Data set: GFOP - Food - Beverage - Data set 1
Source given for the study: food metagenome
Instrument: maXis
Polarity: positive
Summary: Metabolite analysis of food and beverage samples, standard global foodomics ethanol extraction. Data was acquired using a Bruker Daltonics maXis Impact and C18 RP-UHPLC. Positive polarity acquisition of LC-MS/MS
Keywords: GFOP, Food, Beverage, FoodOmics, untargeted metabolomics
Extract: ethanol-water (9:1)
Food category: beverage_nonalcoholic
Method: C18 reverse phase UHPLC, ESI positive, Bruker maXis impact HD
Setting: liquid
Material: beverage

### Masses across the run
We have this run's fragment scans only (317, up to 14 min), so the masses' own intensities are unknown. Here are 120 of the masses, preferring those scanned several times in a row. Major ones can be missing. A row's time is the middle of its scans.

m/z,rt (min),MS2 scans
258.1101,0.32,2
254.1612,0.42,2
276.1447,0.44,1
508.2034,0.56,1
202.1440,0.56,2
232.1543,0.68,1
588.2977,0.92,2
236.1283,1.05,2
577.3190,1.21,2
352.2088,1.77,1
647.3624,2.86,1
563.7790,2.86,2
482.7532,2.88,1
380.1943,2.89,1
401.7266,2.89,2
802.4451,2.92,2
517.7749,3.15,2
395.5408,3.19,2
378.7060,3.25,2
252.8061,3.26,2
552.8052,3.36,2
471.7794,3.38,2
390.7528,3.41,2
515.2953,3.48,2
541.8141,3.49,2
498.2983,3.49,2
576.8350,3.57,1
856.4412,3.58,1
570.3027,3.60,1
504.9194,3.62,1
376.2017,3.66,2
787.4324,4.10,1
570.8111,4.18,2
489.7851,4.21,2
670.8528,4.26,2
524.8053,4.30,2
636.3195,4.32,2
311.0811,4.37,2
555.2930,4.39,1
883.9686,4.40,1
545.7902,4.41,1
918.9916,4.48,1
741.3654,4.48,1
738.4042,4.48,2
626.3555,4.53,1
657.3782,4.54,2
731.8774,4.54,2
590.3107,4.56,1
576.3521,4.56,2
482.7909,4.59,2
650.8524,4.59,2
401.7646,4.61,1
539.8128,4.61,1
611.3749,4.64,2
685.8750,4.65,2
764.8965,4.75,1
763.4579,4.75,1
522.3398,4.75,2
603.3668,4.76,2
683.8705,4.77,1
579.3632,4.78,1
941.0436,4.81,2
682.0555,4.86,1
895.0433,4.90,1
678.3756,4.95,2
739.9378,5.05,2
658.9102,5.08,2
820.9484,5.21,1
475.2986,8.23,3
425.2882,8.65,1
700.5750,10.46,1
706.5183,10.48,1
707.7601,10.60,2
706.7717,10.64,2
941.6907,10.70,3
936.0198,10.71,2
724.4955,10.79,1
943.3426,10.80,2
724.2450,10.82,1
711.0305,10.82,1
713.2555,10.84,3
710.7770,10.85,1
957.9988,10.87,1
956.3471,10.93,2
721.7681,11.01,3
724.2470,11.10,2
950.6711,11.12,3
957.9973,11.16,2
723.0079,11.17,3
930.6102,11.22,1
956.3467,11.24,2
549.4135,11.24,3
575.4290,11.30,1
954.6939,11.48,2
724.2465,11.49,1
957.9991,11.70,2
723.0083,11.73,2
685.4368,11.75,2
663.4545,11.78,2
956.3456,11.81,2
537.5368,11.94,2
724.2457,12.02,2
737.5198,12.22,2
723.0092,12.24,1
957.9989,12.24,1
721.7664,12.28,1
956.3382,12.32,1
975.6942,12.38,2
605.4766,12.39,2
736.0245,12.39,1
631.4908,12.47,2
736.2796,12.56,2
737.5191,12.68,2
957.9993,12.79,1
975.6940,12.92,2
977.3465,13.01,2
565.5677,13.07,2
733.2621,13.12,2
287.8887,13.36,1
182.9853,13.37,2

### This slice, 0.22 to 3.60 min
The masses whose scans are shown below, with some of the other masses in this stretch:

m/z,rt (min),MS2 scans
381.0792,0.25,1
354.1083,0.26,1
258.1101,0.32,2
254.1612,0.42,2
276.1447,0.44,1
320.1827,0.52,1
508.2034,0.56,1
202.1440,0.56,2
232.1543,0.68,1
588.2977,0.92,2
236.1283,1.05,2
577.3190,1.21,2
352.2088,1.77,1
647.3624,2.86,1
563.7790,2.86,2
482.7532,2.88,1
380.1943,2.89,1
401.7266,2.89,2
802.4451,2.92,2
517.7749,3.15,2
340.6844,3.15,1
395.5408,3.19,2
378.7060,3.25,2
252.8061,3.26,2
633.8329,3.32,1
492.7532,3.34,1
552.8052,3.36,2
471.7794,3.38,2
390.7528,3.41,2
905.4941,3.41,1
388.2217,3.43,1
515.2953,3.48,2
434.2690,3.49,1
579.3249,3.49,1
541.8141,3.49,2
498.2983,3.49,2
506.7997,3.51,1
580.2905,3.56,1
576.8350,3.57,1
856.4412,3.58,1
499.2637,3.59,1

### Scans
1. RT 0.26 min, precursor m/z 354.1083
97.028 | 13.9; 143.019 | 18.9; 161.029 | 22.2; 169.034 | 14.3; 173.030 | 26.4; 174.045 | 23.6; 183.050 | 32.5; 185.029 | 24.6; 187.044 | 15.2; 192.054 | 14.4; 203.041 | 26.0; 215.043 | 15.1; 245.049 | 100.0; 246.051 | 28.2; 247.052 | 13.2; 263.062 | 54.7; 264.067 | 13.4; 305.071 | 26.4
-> Tentative formulas, best first: C16H18F2N3O2S+ 0.86. If right, neutral C16H17F2N3O2S, [M+H]+. If C16H18F2N3O2S+: fragments: 263.062 C13H9F2N2O2+, 203.041 C11H5F2N2+, 97.028 C5H5O2+. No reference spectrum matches.

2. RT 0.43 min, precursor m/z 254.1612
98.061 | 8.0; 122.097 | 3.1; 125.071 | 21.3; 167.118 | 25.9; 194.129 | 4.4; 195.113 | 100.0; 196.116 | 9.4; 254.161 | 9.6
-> Tentatively Verpacamide A, NC(N)=NCCCC1NC(=O)C2CCCN2C1=O or a related isomer (C11H19N5O2, [M+H]+). Estimated probability 0.58. Class: Carboxylic acids and derivatives.
Fragment ions: 254.161: C11H20N5O2+ precursor; 195.113: C10H15N2O2+ loss of CH5N3; 194.129: C10H16N3O+ loss of CH4N2O; 167.118: C9H15N2O+ loss of C2H5N3O; 125.071: C6H9N2O+; 98.061: C5H8NO+

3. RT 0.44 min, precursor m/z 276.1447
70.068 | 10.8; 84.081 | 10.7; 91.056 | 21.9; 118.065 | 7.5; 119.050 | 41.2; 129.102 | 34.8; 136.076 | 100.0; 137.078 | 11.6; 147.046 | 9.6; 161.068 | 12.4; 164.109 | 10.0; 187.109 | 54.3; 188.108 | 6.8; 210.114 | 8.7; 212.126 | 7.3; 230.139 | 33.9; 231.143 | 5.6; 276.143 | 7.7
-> Comes out with scan 2, and together they fit one molecule, C11H19N5O2, as [M+H]+ there and [M+Na]+ here. Going by this scan only: Composition C12H22NO6+; not identified further. Estimated probability 0.96. Class: Carboxylic acids and derivatives. This scan alone may not settle the call.
Possible structures for C12H23NO7 [M+H-H2O]+ (probability): CC(C)CC(NC(C=O)C(O)C(O)C(O)CO)C(=O)O, p=43%; CC(C)CC(NCC(=O)C(O)C(O)C(O)CO)C(=O)O, p=6%; none of these, p=51%
Fragment ions: 276.143: C12H22NO6+ precursor; 230.139: C11H20NO4+ loss of CH2O2; 210.114: C11H16NO3+; 136.076: C8H10NO+; 119.050: C8H7O+; 118.065: C8H8N+; 84.081: C5H10N+

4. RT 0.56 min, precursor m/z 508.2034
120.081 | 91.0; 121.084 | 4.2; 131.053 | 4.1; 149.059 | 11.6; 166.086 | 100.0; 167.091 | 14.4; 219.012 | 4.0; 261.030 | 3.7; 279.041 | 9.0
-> Tentative composition C21H34NO13+. Another ion of the same compound would help confirm this. Estimated probability 0.62.
Fragment ions: 219.012: C7H7O8+; 166.086: C9H12NO2+; 149.059: C9H9O2+; 120.081: C8H10N+

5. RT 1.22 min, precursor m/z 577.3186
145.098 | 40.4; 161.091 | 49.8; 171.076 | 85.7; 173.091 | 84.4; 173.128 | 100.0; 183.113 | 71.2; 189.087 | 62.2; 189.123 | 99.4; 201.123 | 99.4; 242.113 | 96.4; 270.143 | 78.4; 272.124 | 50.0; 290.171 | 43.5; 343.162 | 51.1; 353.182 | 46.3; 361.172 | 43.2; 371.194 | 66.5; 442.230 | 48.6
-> [M+H]+ of C24H44N6O10; probably CC(NC(=O)C(NC(=O)C(CO)NC(=O)C(NC(=O)C(N)C(C)C)C(C)O)C(C)O)C(=O)NC(C(=O)O)C(C)C or a near isomer. Estimated probability 0.71. Class: Carboxylic acids and derivatives.
Fragment ions: 442.230: C19H32N5O7+; 361.172: C14H25N4O7+; 290.171: C12H24N3O5+; 272.124: C11H18N3O5+; 242.113: C10H16N3O4+; 201.123: C9H17N2O3+; 189.123: C8H17N2O3+; 189.087: C7H13N2O4+; 183.113: C9H15N2O2+; 173.128: C8H17N2O2+; 171.076: C7H11N2O3+

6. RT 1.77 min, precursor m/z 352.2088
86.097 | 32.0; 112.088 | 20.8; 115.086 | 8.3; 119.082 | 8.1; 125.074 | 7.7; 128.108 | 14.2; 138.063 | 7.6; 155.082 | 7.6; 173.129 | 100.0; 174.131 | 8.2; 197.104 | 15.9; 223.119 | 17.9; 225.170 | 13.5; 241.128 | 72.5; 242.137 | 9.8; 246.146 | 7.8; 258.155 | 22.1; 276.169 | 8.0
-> Small ions: 115.086 C5H11N2O+, 86.097 C5H12N+. Commonly read as 86.097 (leucine or isoleucine immonium), though other structures fit. No confident formula. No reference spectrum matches.

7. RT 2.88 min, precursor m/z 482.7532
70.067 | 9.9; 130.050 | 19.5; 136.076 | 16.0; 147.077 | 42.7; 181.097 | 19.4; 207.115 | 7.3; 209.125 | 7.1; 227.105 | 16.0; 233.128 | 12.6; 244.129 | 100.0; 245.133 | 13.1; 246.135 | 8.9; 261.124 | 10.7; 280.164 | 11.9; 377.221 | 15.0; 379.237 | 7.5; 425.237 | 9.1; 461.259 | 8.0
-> Small ions: 136.076 C8H10NO+, 130.050 C5H8NO3+. Commonly read as 136.076 (tyrosine immonium), though other structures fit. No confident formula. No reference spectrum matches.

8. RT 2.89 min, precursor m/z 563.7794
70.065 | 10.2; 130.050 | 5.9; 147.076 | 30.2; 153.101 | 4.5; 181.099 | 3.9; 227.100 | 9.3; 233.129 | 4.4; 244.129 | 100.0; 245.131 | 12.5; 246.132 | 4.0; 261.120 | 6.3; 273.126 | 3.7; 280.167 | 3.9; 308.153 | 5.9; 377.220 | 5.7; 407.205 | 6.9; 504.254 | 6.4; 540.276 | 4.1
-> Small ions: 130.050 C5H8NO3+, 70.065 C4H8N+. No confident formula. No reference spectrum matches.

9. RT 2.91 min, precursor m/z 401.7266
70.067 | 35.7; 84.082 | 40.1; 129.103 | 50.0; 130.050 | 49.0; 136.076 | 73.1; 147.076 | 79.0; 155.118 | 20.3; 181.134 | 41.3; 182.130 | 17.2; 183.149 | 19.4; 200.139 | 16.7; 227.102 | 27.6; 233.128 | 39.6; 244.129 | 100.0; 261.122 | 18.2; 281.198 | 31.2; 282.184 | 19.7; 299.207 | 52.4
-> Small ions: 136.076 C8H10NO+, 130.050 C5H8NO3+, 129.103 C6H13N2O+, 84.082 C5H10N+. Commonly read as 136.076 (tyrosine immonium), 84.082 (lysine or pipecolate immonium), though other structures fit. No confident formula. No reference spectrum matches.

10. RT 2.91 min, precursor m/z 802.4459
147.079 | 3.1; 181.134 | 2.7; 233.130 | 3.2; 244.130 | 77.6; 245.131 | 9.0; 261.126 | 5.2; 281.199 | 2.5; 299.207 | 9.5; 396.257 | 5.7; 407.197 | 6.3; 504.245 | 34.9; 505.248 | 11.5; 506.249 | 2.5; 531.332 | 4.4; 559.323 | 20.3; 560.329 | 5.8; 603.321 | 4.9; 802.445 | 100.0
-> Tentatively CC(NC(=O)C(N)CCCCN)C(=O)NC(C(=O)N1CCCC1C(=O)NC(Cc1ccc(O)cc1)C(=O)N1CCCC1C(=O)NC(CCC(N)=O)C(=O)O)C(C)C or a related isomer (C38H59N9O10, [M+H]+). Estimated probability 0.52. Class: Carboxylic acids and derivatives.
Fragment ions: 802.445: C38H60N9O10+ precursor; 504.245: C24H34N5O7+; 299.207: C14H27N4O3+; 233.130: C13H17N2O2+

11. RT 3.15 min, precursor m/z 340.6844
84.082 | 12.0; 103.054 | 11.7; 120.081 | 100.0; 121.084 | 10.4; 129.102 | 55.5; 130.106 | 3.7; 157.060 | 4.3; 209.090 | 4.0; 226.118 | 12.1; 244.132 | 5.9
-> Small ions: 120.081 C8H10N+, 103.054 C8H7+, 84.082 C5H10N+. Commonly read as 120.081 (phenylalanine immonium), though other structures fit. No confident formula. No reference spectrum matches.

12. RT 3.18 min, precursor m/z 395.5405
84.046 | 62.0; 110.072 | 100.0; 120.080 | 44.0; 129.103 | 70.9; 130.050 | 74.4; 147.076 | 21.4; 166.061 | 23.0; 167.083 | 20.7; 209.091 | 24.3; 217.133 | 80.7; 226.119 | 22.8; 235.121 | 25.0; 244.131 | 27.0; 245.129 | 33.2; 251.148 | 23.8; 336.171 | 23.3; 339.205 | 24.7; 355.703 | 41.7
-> Small ions: 147.076 C5H11N2O3+, 130.050 C5H8NO3+, 129.103 C6H13N2O+. No confident formula. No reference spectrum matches.

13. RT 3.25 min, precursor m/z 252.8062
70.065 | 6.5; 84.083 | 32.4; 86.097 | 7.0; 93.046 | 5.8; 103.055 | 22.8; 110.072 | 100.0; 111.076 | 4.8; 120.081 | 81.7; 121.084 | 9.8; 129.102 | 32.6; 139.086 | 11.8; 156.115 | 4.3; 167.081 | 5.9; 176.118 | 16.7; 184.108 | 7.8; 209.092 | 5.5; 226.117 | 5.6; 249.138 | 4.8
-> No confident formula. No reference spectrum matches.

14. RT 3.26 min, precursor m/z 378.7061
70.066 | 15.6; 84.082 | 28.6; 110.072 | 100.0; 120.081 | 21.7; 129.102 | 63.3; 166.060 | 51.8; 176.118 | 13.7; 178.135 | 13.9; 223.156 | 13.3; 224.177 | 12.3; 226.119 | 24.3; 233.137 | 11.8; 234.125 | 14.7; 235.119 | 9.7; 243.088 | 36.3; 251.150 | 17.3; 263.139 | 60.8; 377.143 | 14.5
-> Small ions: 120.081 C8H10N+, 84.082 C5H10N+, 70.066 C4H8N+. Commonly read as 120.081 (phenylalanine immonium), 84.082 (lysine or pipecolate immonium), 70.066 (proline immonium), though other structures fit. No confident formula. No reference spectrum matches.

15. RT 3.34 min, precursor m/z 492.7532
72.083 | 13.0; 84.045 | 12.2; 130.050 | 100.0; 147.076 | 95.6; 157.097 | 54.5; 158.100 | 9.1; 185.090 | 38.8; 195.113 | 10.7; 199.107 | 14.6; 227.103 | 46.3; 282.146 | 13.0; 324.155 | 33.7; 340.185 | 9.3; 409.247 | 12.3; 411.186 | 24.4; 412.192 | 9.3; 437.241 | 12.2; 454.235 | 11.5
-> Small ions: 147.076 C5H11N2O3+, 130.050 C5H8NO3+, 84.045 C4H6NO+. No confident formula. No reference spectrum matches.

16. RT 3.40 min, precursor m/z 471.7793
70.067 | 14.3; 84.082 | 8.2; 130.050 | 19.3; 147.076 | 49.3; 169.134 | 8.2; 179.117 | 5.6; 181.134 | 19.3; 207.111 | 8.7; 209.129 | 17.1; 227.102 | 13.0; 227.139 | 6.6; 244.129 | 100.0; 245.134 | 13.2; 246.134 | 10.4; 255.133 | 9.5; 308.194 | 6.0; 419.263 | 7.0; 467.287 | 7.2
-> Small ions: 130.050 C5H8NO3+, 84.082 C5H10N+. No confident formula. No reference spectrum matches.

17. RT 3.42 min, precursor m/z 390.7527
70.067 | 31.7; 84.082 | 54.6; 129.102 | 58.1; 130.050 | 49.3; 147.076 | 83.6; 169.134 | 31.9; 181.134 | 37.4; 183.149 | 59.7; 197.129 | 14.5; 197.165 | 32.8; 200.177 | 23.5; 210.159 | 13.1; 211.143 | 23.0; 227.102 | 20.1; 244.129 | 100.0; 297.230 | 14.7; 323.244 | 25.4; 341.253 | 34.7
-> Small ions: 169.134 C9H17N2O+, 147.076 C5H11N2O3+, 130.050 C5H8NO3+, 84.082 C5H10N+. Commonly read as 84.082 (lysine or pipecolate immonium), though other structures fit. No confident formula. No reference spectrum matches.

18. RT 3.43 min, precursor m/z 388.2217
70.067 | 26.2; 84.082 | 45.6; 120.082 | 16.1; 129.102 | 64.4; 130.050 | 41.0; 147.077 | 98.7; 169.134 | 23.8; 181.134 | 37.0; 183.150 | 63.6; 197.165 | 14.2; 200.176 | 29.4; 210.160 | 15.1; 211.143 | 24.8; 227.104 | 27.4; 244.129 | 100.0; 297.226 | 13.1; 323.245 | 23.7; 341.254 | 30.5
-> Small ions: 130.050 C5H8NO3+, 120.082 C8H10N+. Commonly read as 120.082 (phenylalanine immonium), though other structures fit. No confident formula. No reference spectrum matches.

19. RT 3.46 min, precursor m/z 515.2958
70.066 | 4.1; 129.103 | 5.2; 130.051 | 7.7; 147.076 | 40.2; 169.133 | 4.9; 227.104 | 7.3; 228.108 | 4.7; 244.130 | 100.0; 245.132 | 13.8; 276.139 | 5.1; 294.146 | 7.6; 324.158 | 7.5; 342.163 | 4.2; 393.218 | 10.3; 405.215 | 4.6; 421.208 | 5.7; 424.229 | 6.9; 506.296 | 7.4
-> Small ions: 147.076 C5H11N2O3+, 129.103 C6H13N2O+. No confident formula. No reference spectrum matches.

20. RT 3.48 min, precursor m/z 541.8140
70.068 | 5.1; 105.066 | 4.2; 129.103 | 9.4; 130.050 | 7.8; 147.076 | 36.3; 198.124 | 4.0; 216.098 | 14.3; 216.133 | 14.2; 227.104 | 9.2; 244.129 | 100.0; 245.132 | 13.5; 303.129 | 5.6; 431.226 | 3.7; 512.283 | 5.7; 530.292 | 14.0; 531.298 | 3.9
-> Small ions: 147.076 C5H11N2O3+, 130.050 C5H8NO3+, 129.103 C6H13N2O+. No confident formula. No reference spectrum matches.

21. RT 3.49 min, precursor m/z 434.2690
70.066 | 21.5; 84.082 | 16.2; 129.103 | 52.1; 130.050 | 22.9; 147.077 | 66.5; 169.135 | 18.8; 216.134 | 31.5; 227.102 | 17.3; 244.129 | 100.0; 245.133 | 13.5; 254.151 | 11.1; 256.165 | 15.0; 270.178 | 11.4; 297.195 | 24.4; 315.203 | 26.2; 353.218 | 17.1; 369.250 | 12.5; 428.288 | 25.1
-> Small ions: 169.135 C9H17N2O+, 130.050 C5H8NO3+, 129.103 C6H13N2O+, 70.066 C4H8N+. Commonly read as 70.066 (proline immonium), though other structures fit. No confident formula. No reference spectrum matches.

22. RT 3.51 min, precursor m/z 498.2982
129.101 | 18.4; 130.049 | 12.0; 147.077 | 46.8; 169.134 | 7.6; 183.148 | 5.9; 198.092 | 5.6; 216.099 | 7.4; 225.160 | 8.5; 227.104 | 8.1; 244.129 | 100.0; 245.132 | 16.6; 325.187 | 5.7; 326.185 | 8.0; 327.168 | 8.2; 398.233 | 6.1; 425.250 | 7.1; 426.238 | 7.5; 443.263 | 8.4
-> Small ions: 130.049 C5H8NO3+. No confident formula. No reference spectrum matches.

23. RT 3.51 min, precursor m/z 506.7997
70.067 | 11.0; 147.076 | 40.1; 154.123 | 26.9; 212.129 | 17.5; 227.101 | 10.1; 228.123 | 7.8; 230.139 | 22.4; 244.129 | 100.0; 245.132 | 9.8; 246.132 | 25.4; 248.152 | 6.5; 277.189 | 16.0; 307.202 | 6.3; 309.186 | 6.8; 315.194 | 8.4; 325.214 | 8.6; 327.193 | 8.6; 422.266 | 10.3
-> Small ions: 154.123 C9H16NO+, 147.076 C5H11N2O3+. No confident formula. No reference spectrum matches.

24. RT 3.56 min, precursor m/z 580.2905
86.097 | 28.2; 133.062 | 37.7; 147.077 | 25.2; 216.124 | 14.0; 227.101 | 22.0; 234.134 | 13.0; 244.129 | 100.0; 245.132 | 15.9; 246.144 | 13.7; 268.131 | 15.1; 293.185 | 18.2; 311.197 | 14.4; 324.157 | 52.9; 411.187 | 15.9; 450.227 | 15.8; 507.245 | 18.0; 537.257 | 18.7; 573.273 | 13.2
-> Small ions: 86.097 C5H12N+. Commonly read as 86.097 (leucine or isoleucine immonium), though other structures fit. No confident formula. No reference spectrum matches.

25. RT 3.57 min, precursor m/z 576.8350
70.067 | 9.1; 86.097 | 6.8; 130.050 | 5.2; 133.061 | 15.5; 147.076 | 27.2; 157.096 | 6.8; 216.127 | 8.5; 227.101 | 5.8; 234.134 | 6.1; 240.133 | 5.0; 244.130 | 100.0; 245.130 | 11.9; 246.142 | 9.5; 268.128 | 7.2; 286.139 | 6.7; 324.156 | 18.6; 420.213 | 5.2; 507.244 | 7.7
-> Small ions: 130.050 C5H8NO3+, 86.097 C5H12N+. No confident formula. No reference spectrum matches.

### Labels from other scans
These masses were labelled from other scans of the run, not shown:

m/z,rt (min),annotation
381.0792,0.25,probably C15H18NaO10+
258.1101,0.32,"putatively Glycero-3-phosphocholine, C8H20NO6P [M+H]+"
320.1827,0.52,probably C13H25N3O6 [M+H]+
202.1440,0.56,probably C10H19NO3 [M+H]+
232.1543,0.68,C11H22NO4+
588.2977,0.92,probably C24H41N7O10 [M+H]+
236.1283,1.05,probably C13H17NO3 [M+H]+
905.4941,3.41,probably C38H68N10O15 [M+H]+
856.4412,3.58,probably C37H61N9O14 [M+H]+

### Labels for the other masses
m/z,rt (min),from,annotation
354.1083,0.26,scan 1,unlabelled
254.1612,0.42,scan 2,"tentatively Verpacamide A or an isomer, C11H19N5O2 [M+H]+"
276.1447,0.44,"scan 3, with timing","probably C12H22NO6+, though it may just be [M+Na]+ of the molecule that gives 254.1612 (tentatively Verpacamide A or an isomer)"
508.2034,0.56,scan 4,tentatively C21H34NO13+
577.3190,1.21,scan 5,"likely CC(NC(=O)C(NC(=O)C(CO)NC(=O)C(NC(=O)C(N)C(C)C)C(C)O)C(C)O)C(=O)NC(C(=O)O)C(C)C or an isomer, C24H44N6O10 [M+H]+"
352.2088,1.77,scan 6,unlabelled
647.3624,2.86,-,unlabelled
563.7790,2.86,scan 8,unlabelled
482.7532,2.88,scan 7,unlabelled
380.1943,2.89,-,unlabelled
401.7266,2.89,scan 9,unlabelled
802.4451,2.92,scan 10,"tentatively CC(NC(=O)C(N)CCCCN)C(=O)NC(C(=O)N1CCCC1C(=O)NC(Cc1ccc(O)cc1)C(=O)N1CCCC1C(=O)NC(CCC(N)=O)C(=O)O)C(C)C or an isomer, C38H59N9O10 [M+H]+"
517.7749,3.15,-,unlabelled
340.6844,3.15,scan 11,unlabelled
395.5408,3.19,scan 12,unlabelled
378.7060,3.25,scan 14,unlabelled
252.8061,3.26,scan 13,unlabelled
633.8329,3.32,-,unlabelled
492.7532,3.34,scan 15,unlabelled
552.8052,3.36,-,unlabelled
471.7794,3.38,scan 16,unlabelled
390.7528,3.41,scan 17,unlabelled
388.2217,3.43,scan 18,unlabelled
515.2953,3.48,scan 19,unlabelled
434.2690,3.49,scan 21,unlabelled
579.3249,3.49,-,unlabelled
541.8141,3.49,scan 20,unlabelled
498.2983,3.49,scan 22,unlabelled
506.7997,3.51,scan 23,unlabelled
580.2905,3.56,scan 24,unlabelled
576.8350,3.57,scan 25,unlabelled
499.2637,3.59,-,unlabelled